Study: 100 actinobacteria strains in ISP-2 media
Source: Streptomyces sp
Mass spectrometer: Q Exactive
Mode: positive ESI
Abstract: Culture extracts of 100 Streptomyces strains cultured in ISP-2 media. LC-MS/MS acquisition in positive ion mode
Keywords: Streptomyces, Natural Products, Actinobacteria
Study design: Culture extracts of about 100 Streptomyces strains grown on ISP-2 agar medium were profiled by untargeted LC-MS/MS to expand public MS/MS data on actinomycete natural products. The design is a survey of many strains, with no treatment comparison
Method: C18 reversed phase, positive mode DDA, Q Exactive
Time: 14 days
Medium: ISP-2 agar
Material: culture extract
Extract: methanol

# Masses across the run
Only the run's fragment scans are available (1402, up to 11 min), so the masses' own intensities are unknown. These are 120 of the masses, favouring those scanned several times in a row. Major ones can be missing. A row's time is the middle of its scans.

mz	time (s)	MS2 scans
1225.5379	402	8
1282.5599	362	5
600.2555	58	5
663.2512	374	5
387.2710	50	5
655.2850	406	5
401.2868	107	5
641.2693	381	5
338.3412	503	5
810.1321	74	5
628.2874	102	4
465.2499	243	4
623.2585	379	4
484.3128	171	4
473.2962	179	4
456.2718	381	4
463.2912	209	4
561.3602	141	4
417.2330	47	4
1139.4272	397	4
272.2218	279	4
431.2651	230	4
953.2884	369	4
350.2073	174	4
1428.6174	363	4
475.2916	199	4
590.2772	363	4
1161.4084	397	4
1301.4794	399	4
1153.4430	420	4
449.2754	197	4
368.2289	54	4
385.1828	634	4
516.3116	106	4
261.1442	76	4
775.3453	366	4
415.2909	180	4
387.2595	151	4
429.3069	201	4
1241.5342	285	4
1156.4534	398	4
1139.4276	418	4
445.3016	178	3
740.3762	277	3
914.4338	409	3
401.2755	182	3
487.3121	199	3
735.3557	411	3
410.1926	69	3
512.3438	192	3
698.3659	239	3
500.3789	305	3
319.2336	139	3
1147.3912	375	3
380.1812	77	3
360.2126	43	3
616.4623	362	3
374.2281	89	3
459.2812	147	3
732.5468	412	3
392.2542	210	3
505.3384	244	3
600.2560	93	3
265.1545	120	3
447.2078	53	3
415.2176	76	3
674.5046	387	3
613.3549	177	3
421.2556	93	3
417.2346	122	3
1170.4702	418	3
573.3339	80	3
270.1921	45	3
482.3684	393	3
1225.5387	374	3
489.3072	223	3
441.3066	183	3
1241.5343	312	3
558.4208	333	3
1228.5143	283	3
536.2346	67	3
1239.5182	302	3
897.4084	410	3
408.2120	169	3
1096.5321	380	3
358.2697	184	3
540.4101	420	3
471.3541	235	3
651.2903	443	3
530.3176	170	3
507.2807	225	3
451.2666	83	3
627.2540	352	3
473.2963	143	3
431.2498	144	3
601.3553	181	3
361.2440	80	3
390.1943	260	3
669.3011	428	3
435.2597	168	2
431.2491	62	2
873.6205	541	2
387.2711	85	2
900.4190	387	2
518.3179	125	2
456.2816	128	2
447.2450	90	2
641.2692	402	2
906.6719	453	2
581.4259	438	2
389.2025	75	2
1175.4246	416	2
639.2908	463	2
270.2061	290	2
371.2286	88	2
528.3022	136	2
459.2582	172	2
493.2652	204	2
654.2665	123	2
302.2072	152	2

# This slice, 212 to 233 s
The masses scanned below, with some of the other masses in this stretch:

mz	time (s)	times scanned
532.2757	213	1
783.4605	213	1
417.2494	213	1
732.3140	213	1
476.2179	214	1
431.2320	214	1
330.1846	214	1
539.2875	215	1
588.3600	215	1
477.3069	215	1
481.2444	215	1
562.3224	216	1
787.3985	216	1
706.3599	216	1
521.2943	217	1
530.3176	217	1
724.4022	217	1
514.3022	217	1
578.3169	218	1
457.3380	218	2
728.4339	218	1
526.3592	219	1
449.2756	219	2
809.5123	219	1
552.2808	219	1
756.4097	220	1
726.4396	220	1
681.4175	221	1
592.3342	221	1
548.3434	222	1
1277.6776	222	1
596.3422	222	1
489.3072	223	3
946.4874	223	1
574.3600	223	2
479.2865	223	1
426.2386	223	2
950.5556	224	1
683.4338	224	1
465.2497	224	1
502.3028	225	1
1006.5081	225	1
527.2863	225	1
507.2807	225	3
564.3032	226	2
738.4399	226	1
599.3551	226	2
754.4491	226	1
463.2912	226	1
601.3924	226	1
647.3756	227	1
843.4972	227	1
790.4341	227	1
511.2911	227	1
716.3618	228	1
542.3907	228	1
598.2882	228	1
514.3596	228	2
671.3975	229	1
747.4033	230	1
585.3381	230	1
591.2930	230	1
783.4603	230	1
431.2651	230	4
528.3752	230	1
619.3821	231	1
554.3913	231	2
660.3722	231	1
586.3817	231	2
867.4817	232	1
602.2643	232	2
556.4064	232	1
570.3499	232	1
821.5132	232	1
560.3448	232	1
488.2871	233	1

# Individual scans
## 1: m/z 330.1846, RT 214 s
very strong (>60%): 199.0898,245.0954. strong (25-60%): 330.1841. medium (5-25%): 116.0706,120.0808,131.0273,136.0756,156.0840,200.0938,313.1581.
Ion formula probably C15H28N3O3S+.
Fragment ions:
116.0706 C5H10NO2+
120.0808 C8H10N+
131.0273 C4H7N2OS+
136.0756 C8H10NO+
156.0840 C8H14NS+
199.0898 C9H15N2OS+
245.0954 C10H17N2O3S+ loss of C5H11N
313.1581 C15H25N2O3S+ loss of NH3
330.1841 C15H28N3O3S+ (precursor)

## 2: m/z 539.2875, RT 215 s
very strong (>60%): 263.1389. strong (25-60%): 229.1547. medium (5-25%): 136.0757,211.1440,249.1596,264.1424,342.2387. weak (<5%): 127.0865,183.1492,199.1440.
Ion formula probably C29H39N4O6+.
Fragment ions:
127.0865 C6H11N2O+
136.0757 C8H10NO+
183.1492 C10H19N2O+
199.1440 C10H19N2O2+
211.1440 C11H19N2O2+
229.1547 C11H21N2O3+
249.1596 C14H21N2O2+
263.1389 C14H19N2O3+
342.2387 C17H32N3O4+

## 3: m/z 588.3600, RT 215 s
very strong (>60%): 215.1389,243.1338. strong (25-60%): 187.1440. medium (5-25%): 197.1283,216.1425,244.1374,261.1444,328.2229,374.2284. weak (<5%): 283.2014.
Likely formula C27H49N5O9 ([M+H]+, ion C27H50N5O9+).
Fragment ions:
187.1440 C9H19N2O2+
197.1283 C10H17N2O2+
215.1389 C10H19N2O3+
243.1338 C11H19N2O4+
261.1444 C11H21N2O5+
283.2014 C15H27N2O3+
328.2229 C16H30N3O4+
374.2284 C17H32N3O6+

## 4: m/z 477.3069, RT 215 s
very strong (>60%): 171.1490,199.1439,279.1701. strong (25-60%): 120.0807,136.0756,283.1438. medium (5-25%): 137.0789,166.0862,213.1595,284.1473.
Likely formula C25H40N4O5 ([M+H]+, ion C25H41N4O5+). Class: Polypeptides.
Fragment ions:
120.0807 C8H10N+
136.0756 C8H10NO+
166.0862 C9H12NO2+
171.1490 C9H19N2O+
199.1439 C10H19N2O2+
213.1595 C11H21N2O2+
279.1701 C15H23N2O3+
284.1473 C12H20N4O4+•

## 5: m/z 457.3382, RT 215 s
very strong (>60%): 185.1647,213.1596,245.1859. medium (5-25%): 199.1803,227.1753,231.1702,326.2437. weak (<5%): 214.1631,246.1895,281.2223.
Likely formula C23H44N4O5 ([M+H]+, ion C23H45N4O5+).
Fragment ions:
185.1647 C10H21N2O+
199.1803 C11H23N2O+
213.1596 C11H21N2O2+
227.1753 C12H23N2O2+
231.1702 C11H23N2O3+
245.1859 C12H25N2O3+
281.2223 C16H29N2O2+
326.2437 C17H32N3O3+

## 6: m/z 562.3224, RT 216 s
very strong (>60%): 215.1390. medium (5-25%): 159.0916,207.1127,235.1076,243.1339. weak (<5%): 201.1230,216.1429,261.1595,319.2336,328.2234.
Likely formula C28H43N5O7 ([M+H]+, ion C28H44N5O7+).
Fragment ions:
159.0916 C10H11N2+
201.1230 C9H17N2O3+
207.1127 C11H15N2O2+
215.1390 C10H19N2O3+
235.1076 C12H15N2O3+
243.1339 C11H19N2O4+
261.1595 C15H21N2O2+

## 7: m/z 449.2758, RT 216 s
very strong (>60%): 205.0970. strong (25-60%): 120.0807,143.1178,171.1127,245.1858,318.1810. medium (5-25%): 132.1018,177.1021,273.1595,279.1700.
Likely formula C23H36N4O5 ([M+H]+, ion C23H37N4O5+). Class: Polypeptides.
Fragment ions:
120.0807 C8H10N+
132.1018 C6H14NO2+
143.1178 C7H15N2O+
171.1127 C8H15N2O2+
177.1021 C10H13N2O+
205.0970 C11H13N2O2+
245.1858 C12H25N2O3+
273.1595 C16H21N2O2+
279.1700 C15H23N2O3+
318.1810 C17H24N3O3+

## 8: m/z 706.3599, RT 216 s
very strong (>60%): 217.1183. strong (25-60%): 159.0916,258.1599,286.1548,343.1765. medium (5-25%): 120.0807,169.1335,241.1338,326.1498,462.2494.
By mass alone: 159.0916 C10H11N2+, 120.0807 C8H10N+. Often a marker: 159.0916 (tryptophan immonium); isomers are possible.

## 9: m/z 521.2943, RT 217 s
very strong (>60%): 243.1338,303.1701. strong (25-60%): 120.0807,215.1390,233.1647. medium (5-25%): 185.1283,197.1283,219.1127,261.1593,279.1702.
Likely formula C26H40N4O7 ([M+H]+, ion C26H41N4O7+). This scan alone may not settle the call.
Fragment ions:
120.0807 C8H10N+
185.1283 C9H17N2O2+
197.1283 C10H17N2O2+
215.1390 C10H19N2O3+
219.1127 C12H15N2O2+
233.1647 C14H21N2O+
243.1338 C11H19N2O4+
261.1593 C15H21N2O2+
279.1702 C15H23N2O3+
303.1701 C17H23N2O3+

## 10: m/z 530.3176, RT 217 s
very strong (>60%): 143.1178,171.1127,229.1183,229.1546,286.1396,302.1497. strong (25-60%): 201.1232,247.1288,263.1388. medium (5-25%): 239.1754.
Likely formula C24H43N5O8 ([M+H]+, ion C24H44N5O8+).
Fragment ions:
143.1178 C7H15N2O+
171.1127 C8H15N2O2+
201.1232 C9H17N2O3+
229.1183 C10H17N2O4+
229.1546 C11H21N2O3+
239.1754 C13H23N2O2+
247.1288 C10H19N2O5+
263.1388 C14H19N2O3+
286.1396 C12H20N3O5+

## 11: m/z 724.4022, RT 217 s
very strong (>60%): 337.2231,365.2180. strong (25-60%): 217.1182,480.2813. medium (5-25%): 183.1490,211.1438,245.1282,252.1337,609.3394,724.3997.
Likely formula C37H53N7O8 ([M+H]+, ion C37H54N7O8+).
Candidates for C37H53N7O8 [M+H]+, with the chance of each:
CCC(C)C(NC(=O)C1CCCN1C(=O)CNC(=O)C1CCCN1C(=O)C(Cc1ccccc1)NC(=O)C1CCCN1)C(=O)N1CCCC1C(=O)O (in silico) 15%
CC(C)CC(NC(=O)C1CCCN1C(=O)CNC(=O)C1CCCN1C(=O)C(Cc1ccccc1)NC(=O)C1CCCN1)C(=O)N1CCCC1C(=O)O (in silico) 3%
other 82%
Fragment ions:
183.1490 C10H19N2O+
211.1438 C11H19N2O2+
217.1182 C9H17N2O4+
245.1282 C14H17N2O2+
252.1337 C12H18N3O3+
480.2813 C23H38N5O6+
724.3997 C37H54N7O8+ (precursor)

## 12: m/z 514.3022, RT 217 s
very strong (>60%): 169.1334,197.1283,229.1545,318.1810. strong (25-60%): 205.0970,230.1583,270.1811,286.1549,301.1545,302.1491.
Ion formula probably C27H40N5O5+.
Fragment ions:
169.1334 C9H17N2O+
197.1283 C10H17N2O2+
205.0970 C11H13N2O2+
229.1545 C11H21N2O3+
270.1811 C13H24N3O3+
286.1549 C16H20N3O2+
301.1545 C17H21N2O3+
302.1491 C16H20N3O3+
318.1810 C17H24N3O3+

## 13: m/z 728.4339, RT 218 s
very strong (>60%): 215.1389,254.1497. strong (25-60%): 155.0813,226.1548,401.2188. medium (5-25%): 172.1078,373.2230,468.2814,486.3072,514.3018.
By mass alone: 172.1078 C7H14N3O2+. Tentative formulas, best first: C36H62N3O12+ 0.11.

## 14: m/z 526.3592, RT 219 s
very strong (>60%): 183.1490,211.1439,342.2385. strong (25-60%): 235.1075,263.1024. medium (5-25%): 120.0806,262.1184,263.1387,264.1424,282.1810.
Likely formula C26H47N5O6 ([M+H]+, ion C26H48N5O6+).
Fragment ions:
120.0806 C8H10N+
183.1490 C10H19N2O+
211.1439 C11H19N2O2+
235.1075 C12H15N2O3+
262.1184 C13H16N3O3+
263.1024 C13H15N2O4+
263.1387 C14H19N2O3+
282.1810 C14H24N3O3+
342.2385 C17H32N3O4+

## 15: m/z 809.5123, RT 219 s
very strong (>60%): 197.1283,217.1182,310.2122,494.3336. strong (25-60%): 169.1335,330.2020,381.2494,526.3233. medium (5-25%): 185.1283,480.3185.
Likely formula C39H68N8O10 ([M+H]+, ion C39H69N8O10+). Class: Polypeptides.
Fragment ions:
169.1335 C9H17N2O+
185.1283 C9H17N2O2+
197.1283 C10H17N2O2+
217.1182 C9H17N2O4+
310.2122 C16H28N3O3+
526.3233 C25H44N5O7+

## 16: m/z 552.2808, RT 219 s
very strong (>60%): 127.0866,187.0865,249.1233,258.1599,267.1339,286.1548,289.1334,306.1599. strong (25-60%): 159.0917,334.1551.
Likely formula C29H37N5O6 ([M+H]+, ion C29H38N5O6+).
Fragment ions:
127.0866 C6H11N2O+
159.0917 C10H11N2+
187.0865 C11H11N2O+
249.1233 C13H17N2O3+
258.1599 C15H20N3O+
267.1339 C13H19N2O4+
286.1548 C16H20N3O2+
289.1334 C19H17N2O+
306.1599 C19H20N3O+
334.1551 C20H20N3O2+

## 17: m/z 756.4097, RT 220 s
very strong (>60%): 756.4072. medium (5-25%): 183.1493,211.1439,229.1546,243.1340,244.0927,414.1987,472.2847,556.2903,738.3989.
Losses from the precursor: H2O to 738.3989. Tentative formulas, best first: C37H62N3O11S+ 0.19.

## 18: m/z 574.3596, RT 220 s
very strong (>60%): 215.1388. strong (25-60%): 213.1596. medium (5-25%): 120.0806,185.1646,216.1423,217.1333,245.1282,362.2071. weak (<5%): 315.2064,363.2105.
Likely formula C30H47N5O6 ([M+H]+, ion C30H48N5O6+).
Fragment ions:
120.0806 C8H10N+
185.1646 C10H21N2O+
213.1596 C11H21N2O2+
215.1388 C10H19N2O3+
217.1333 C13H17N2O+
245.1282 C14H17N2O2+
362.2071 C19H28N3O4+

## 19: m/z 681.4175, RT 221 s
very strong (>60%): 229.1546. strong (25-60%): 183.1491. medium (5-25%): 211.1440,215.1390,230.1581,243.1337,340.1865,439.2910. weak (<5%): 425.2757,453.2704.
Ion formula probably C33H57N6O9+.
Fragment ions:
183.1491 C10H19N2O+
211.1440 C11H19N2O2+
215.1390 C10H19N2O3+
229.1546 C11H21N2O3+
243.1337 C11H19N2O4+
340.1865 C16H26N3O5+
453.2704 C22H37N4O6+

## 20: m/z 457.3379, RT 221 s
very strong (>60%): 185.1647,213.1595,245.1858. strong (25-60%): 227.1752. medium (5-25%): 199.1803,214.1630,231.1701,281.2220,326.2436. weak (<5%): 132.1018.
Likely formula C23H44N4O5 ([M+H]+, ion C23H45N4O5+).
Fragment ions:
132.1018 C6H14NO2+
185.1647 C10H21N2O+
199.1803 C11H23N2O+
213.1595 C11H21N2O2+
227.1752 C12H23N2O2+
231.1701 C11H23N2O3+
245.1858 C12H25N2O3+
281.2220 C16H29N2O2+
326.2436 C17H32N3O3+

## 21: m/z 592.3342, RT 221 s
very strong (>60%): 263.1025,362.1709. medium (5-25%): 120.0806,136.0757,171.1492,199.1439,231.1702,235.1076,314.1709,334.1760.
Likely formula C29H45N5O8 ([M+H]+, ion C29H46N5O8+). Class: Carboxylic acids and derivatives.
Fragment ions:
120.0806 C8H10N+
136.0757 C8H10NO+
171.1492 C9H19N2O+
199.1439 C10H19N2O2+
231.1702 C11H23N2O3+
235.1076 C12H15N2O3+
263.1025 C13H15N2O4+
314.1709 C14H24N3O5+
334.1760 C17H24N3O4+
362.1709 C18H24N3O5+

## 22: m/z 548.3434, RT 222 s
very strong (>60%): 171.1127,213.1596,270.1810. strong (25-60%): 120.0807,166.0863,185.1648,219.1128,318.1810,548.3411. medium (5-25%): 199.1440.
Ion formula probably C28H46N5O6+.
Fragment ions:
120.0807 C8H10N+
166.0863 C9H12NO2+
171.1127 C8H15N2O2+
185.1648 C10H21N2O+
199.1440 C10H19N2O2+
213.1596 C11H21N2O2+
219.1128 C12H15N2O2+
270.1810 C13H24N3O3+
318.1810 C17H24N3O3+
548.3411 C28H46N5O6+ (precursor)

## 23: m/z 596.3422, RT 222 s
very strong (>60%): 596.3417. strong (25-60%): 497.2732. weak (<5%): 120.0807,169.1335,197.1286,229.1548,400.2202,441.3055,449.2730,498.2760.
Appears at about the same time as scan 18, and the two masses fit one molecule, C30H47N5O6, as [M+H]+ there and [M+Na]+ here. So this ion is probably C30H47N5NaO6+.
Fragment ions:
120.0807 C8H10N+
169.1335 C9H17N2O+
197.1286 C10H17N2O2+
229.1548 C11H21N2O3+
449.2730 C21H38N4NaO5+
596.3417 C30H47N5NaO6+ (precursor)

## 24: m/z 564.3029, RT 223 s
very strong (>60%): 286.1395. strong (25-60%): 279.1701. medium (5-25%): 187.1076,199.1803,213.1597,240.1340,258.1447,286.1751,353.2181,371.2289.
Likely formula C27H41N5O8 ([M+H]+, ion C27H42N5O8+).
Fragment ions:
187.1076 C8H15N2O3+
199.1803 C11H23N2O+
213.1597 C11H21N2O2+
240.1340 C11H18N3O3+
258.1447 C11H20N3O4+
279.1701 C15H23N2O3+
286.1395 C12H20N3O5+
286.1751 C13H24N3O4+
371.2289 C17H31N4O5+

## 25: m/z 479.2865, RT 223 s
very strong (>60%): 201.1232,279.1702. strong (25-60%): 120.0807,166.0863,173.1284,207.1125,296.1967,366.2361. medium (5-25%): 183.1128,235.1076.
Likely formula C24H38N4O6 ([M+H]+, ion C24H39N4O6+).
Fragment ions:
120.0807 C8H10N+
166.0863 C9H12NO2+
173.1284 C8H17N2O2+
183.1128 C9H15N2O2+
201.1232 C9H17N2O3+
207.1125 C11H15N2O2+
235.1076 C12H15N2O3+
279.1702 C15H23N2O3+
296.1967 C15H26N3O3+

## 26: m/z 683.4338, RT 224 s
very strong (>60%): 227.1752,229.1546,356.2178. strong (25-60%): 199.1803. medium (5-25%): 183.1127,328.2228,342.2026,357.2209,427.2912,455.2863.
Likely formula C33H58N6O9 ([M+H]+, ion C33H59N6O9+).
Fragment ions:
183.1127 C9H15N2O2+
199.1803 C11H23N2O+
227.1752 C12H23N2O2+
229.1546 C11H21N2O3+
328.2228 C16H30N3O4+
342.2026 C16H28N3O5+
356.2178 C17H30N3O5+
455.2863 C22H39N4O6+

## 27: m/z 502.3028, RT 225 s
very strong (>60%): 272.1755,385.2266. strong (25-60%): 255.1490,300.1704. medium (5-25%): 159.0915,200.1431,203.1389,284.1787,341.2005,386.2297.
Ion formula probably C26H40N5O5+.
Fragment ions:
159.0915 C10H11N2+
200.1431 C14H18N+
203.1389 C9H19N2O3+
255.1490 C16H19N2O+
272.1755 C16H22N3O+
300.1704 C17H22N3O2+
341.2005 C24H25N2+

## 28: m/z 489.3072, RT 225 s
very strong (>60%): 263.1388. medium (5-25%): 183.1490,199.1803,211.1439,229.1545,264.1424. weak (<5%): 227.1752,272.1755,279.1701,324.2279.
Likely formula C26H40N4O5 ([M+H]+, ion C26H41N4O5+). Class: Polypeptides. This scan alone may not settle the call.
Fragment ions:
183.1490 C10H19N2O+
199.1803 C11H23N2O+
211.1439 C11H19N2O2+
227.1752 C12H23N2O2+
229.1545 C11H21N2O3+
263.1388 C14H19N2O3+
279.1701 C15H23N2O3+

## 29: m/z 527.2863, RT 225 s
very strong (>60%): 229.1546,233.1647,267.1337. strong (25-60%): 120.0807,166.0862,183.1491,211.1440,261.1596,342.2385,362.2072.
Likely formula C28H38N4O6 ([M+H]+, ion C28H39N4O6+).
Fragment ions:
120.0807 C8H10N+
166.0862 C9H12NO2+
183.1491 C10H19N2O+
211.1440 C11H19N2O2+
229.1546 C11H21N2O3+
233.1647 C14H21N2O+
261.1596 C15H21N2O2+
267.1337 C13H19N2O4+
342.2385 C17H32N3O4+
362.2072 C19H28N3O4+

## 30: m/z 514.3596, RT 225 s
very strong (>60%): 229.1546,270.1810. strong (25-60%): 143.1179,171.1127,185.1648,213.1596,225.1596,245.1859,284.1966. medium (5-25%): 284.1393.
Likely formula C25H47N5O6 ([M+H]+, ion C25H48N5O6+).
Fragment ions:
143.1179 C7H15N2O+
171.1127 C8H15N2O2+
185.1648 C10H21N2O+
213.1596 C11H21N2O2+
225.1596 C12H21N2O2+
229.1546 C11H21N2O3+
245.1859 C12H25N2O3+
270.1810 C13H24N3O3+
284.1966 C14H26N3O3+

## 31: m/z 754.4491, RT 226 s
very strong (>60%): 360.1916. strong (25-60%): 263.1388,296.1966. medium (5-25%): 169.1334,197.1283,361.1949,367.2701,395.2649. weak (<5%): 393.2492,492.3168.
Likely formula C39H59N7O8 ([M+H]+, ion C39H60N7O8+).
Candidates for C39H59N7O8 [M+H]+, with the chance of each:
CC(C)C(N)C(=O)N1CCCC1C(=O)NC(C(=O)NC(C(=O)N1CCCC1C(=O)N1CCCC1C(=O)NC(Cc1ccccc1)C(=O)O)C(C)C)C(C)C (in silico) 12%
other 88%
Fragment ions:
169.1334 C9H17N2O+
197.1283 C10H17N2O2+
263.1388 C14H19N2O3+
296.1966 C15H26N3O3+

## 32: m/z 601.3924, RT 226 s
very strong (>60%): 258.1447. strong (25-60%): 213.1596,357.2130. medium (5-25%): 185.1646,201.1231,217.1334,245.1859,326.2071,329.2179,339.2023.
No confident match or formula.

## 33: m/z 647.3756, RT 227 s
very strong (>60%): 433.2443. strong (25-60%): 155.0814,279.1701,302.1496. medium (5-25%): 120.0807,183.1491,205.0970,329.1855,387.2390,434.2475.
Ion formula probably C32H51N6O8+.
Fragment ions:
120.0807 C8H10N+
155.0814 C7H11N2O2+
183.1491 C10H19N2O+
205.0970 C11H13N2O2+
279.1701 C15H23N2O3+
302.1496 C16H20N3O3+
329.1855 C19H25N2O3+
433.2443 C22H33N4O5+

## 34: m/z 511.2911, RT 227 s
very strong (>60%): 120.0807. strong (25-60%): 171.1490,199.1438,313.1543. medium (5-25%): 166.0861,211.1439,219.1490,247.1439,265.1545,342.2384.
Appears at about the same time as scan 28, and together they fit one molecule, C26H40N4O5, as [M+H]+ there and [M+Na]+ here. Going by this scan only: Likely formula C28H38N4O5 ([M+H]+, ion C28H39N4O5+). Class: Polypeptides.
Candidates for C28H38N4O5 [M+H]+, with the chance of each:
CC(C)C(N)C(=O)NC(C(=O)NC(Cc1ccccc1)C(=O)NC(Cc1ccccc1)C(=O)O)C(C)C (in silico) 20%
Bilaid A, CC(C)C(NC(=O)C(N)Cc1ccccc1)C(=O)NC(C(=O)NC(Cc1ccccc1)C(=O)O)C(C)C 3%
other 77%
Fragment ions:
120.0807 C8H10N+
166.0861 C9H12NO2+
171.1490 C9H19N2O+
199.1438 C10H19N2O2+
211.1439 C11H19N2O2+
219.1490 C13H19N2O+
247.1439 C14H19N2O2+
265.1545 C14H21N2O3+
313.1543 C18H21N2O3+
342.2384 C17H32N3O4+

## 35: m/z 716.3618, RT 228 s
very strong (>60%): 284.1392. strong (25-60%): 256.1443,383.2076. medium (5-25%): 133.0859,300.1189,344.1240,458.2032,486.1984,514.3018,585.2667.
Ion formula probably C34H50N7O10+.
Fragment ions:
256.1443 C15H18N3O+
284.1392 C16H18N3O2+
486.1984 C23H28N5O7+

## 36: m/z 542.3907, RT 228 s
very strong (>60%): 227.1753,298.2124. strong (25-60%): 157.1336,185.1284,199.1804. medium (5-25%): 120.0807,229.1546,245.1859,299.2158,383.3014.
Tentatively CCC(C)C(N)C(=O)NC(CC(C)C)C(=O)NC(CC(C)C)C(=O)NC(C(=O)NC(C)C(=O)O)C(C)CC or a related isomer (C27H51N5O6, [M+H]+). Class: Carboxylic acids and derivatives.
Fragment ions:
120.0807 C8H10N+
157.1336 C8H17N2O+
185.1284 C9H17N2O2+
199.1804 C11H23N2O+
227.1753 C12H23N2O2+
229.1546 C11H21N2O3+
245.1859 C12H25N2O3+
298.2124 C15H28N3O3+
383.3014 C20H39N4O3+

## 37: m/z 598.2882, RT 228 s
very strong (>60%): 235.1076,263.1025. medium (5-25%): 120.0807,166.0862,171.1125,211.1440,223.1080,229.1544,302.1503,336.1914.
Likely formula C30H39N5O8 ([M+H]+, ion C30H40N5O8+).
Candidates for C30H39N5O8 [M+H]+, with the chance of each:
CC(=O)Oc1ccc(CC(N)C(=O)NCC(=O)NCC(=O)NC(Cc2ccccc2)C(=O)NC(CC(C)C)C(=O)O)cc1 8%
CC(C)CC(NC(=O)C(Cc1ccccc1)NC(=O)CNC(=O)C(C)NC(=O)C(N)Cc1ccc(C(=O)O)cc1)C(=O)O 6%
CCC(C)C(N)C(=O)NC(CC(=O)O)C(=O)NC(Cc1ccccc1)C(=O)NCC(=O)NC(Cc1ccccc1)C(=O)O (in silico) 5%
CC(NC(=O)C(Cc1ccccc1)NC(=O)C(Cc1ccccc1)NC(=O)C(CC(=O)O)NC(=O)C(N)C(C)C)C(=O)O 3%
other 78%
Fragment ions:
120.0807 C8H10N+
166.0862 C9H12NO2+
171.1125 C8H15N2O2+
211.1440 C11H19N2O2+
223.1080 C11H15N2O3+
229.1544 C11H21N2O3+
235.1076 C12H15N2O3+
263.1025 C13H15N2O4+
302.1503 C16H20N3O3+
336.1914 C17H26N3O4+

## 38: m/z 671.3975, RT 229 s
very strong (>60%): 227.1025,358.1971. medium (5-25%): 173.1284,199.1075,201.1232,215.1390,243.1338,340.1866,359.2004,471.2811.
Likely formula C31H54N6O10 ([M+H]+, ion C31H55N6O10+).
Fragment ions:
173.1284 C8H17N2O2+
199.1075 C9H15N2O3+
201.1232 C9H17N2O3+
215.1390 C10H19N2O3+
227.1025 C10H15N2O4+
243.1338 C11H19N2O4+
340.1866 C16H26N3O5+
358.1971 C16H28N3O6+
471.2811 C22H39N4O7+

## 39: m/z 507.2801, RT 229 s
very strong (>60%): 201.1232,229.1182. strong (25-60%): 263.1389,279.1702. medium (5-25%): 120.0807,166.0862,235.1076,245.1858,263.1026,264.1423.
Likely formula C25H38N4O7 ([M+H]+, ion C25H39N4O7+). Class: Polypeptides.
Fragment ions:
120.0807 C8H10N+
166.0862 C9H12NO2+
201.1232 C9H17N2O3+
229.1182 C10H17N2O4+
235.1076 C12H15N2O3+
245.1858 C12H25N2O3+
263.1026 C13H15N2O4+
263.1389 C14H19N2O3+
279.1702 C15H23N2O3+

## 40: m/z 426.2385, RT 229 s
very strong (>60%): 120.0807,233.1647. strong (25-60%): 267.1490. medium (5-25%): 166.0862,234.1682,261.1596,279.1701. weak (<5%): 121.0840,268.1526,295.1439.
Likely formula C24H31N3O4 ([M+H]+, ion C24H32N3O4+). Class: Polypeptides.
Candidates for C24H31N3O4 [M+H]+, with the chance of each:
Phe-Leu-Phe, CC(C)CC(NC(=O)C(N)Cc1ccccc1)C(=O)NC(Cc1ccccc1)C(=O)O 25%
Leu-Phe-Phe, CC(C)CC(N)C(=O)NC(Cc1ccccc1)C(=O)NC(Cc1ccccc1)C(=O)O 14%
Phe-Phe-Leu, CC(C)CC(NC(=O)C(Cc1ccccc1)NC(=O)C(N)Cc1ccccc1)C(=O)O 4%
Phe-Ile-Phe, CCC(C)C(NC(=O)C(N)Cc1ccccc1)C(=O)NC(Cc1ccccc1)C(=O)O 3%
other 54%
Fragment ions:
120.0807 C8H10N+
166.0862 C9H12NO2+
233.1647 C14H21N2O+
261.1596 C15H21N2O2+
267.1490 C17H19N2O+
279.1701 C15H23N2O3+

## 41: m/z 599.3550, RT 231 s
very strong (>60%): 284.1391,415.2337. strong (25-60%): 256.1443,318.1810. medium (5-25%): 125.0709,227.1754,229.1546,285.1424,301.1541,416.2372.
Likely formula C31H46N6O6 ([M+H]+, ion C31H47N6O6+). Class: Polypeptides.
Fragment ions:
125.0709 C6H9N2O+
227.1754 C12H23N2O2+
229.1546 C11H21N2O3+
256.1443 C15H18N3O+
284.1391 C16H18N3O2+
301.1541 C17H21N2O3+
318.1810 C17H24N3O3+
415.2337 C22H31N4O4+

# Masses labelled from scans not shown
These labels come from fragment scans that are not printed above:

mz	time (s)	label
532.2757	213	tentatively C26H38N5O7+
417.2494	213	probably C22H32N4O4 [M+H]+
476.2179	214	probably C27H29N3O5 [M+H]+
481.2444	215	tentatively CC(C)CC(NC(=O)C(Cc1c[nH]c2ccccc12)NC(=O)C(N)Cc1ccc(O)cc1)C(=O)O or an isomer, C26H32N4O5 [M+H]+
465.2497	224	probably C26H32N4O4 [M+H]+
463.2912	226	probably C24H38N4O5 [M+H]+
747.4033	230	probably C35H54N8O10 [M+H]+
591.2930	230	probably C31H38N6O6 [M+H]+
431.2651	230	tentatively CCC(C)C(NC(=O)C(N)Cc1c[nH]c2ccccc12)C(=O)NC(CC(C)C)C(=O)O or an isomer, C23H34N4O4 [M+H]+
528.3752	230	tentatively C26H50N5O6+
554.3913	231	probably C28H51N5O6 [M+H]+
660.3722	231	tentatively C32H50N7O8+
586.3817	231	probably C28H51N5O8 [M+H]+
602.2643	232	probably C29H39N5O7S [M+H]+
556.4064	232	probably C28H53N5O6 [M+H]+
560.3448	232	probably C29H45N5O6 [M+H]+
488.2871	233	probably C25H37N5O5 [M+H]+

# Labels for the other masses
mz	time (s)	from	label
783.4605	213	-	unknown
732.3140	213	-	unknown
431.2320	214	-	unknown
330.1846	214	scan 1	tentatively C15H28N3O3S+
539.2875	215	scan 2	tentatively C29H39N4O6+
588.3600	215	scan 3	probably C27H49N5O9 [M+H]+
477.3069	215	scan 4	probably C25H40N4O5 [M+H]+
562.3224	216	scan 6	probably C28H43N5O7 [M+H]+
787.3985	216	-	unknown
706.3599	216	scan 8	unknown
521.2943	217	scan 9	probably C26H40N4O7 [M+H]+
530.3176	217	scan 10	probably C24H43N5O8 [M+H]+
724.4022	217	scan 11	probably C37H53N7O8 [M+H]+
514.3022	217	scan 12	tentatively C27H40N5O5+
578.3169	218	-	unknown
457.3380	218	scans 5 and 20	probably C23H44N4O5 [M+H]+
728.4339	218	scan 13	unknown
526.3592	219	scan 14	probably C26H47N5O6 [M+H]+
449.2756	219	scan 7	probably C23H36N4O5 [M+H]+
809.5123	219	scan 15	probably C39H68N8O10 [M+H]+
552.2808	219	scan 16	probably C29H37N5O6 [M+H]+
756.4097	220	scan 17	unknown
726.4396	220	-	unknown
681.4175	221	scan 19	tentatively C33H57N6O9+
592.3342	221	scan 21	probably C29H45N5O8 [M+H]+
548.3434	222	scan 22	tentatively C28H46N5O6+
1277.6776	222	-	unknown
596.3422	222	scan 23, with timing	probably [M+Na]+ of the molecule that gives 574.3600 (C30H47N5O6)
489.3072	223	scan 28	probably C26H40N4O5 [M+H]+
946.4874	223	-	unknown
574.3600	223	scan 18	probably C30H47N5O6 [M+H]+
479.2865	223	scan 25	probably C24H38N4O6 [M+H]+
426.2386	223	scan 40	probably C24H31N3O4 [M+H]+
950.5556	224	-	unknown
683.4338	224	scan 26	probably C33H58N6O9 [M+H]+
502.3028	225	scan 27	tentatively C26H40N5O5+
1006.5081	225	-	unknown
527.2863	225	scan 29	probably C28H38N4O6 [M+H]+
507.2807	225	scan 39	probably C25H38N4O7 [M+H]+
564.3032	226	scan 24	probably C27H41N5O8 [M+H]+
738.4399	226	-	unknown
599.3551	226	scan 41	probably C31H46N6O6 [M+H]+
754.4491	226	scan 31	probably C39H59N7O8 [M+H]+
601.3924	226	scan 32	unknown
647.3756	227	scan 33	tentatively C32H51N6O8+
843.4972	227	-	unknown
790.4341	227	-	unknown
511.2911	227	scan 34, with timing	probably C28H38N4O5 [M+H]+, though it may just be [M+Na]+ of the molecule that gives 489.3072 (C26H40N4O5)
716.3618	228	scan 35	tentatively C34H50N7O10+
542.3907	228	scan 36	tentatively CCC(C)C(N)C(=O)NC(CC(C)C)C(=O)NC(CC(C)C)C(=O)NC(C(=O)NC(C)C(=O)O)C(C)CC or an isomer, C27H51N5O6 [M+H]+
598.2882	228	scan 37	probably C30H39N5O8 [M+H]+
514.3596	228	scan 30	probably C25H47N5O6 [M+H]+
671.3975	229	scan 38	probably C31H54N6O10 [M+H]+
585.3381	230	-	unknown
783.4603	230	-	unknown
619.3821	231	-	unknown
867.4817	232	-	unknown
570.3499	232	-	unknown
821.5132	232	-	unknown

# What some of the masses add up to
- At 223 s, 2 masses probably come from one molecule, C30H47N5O6: 574.3600 [M+H]+ and 596.3422 [M+Na]+.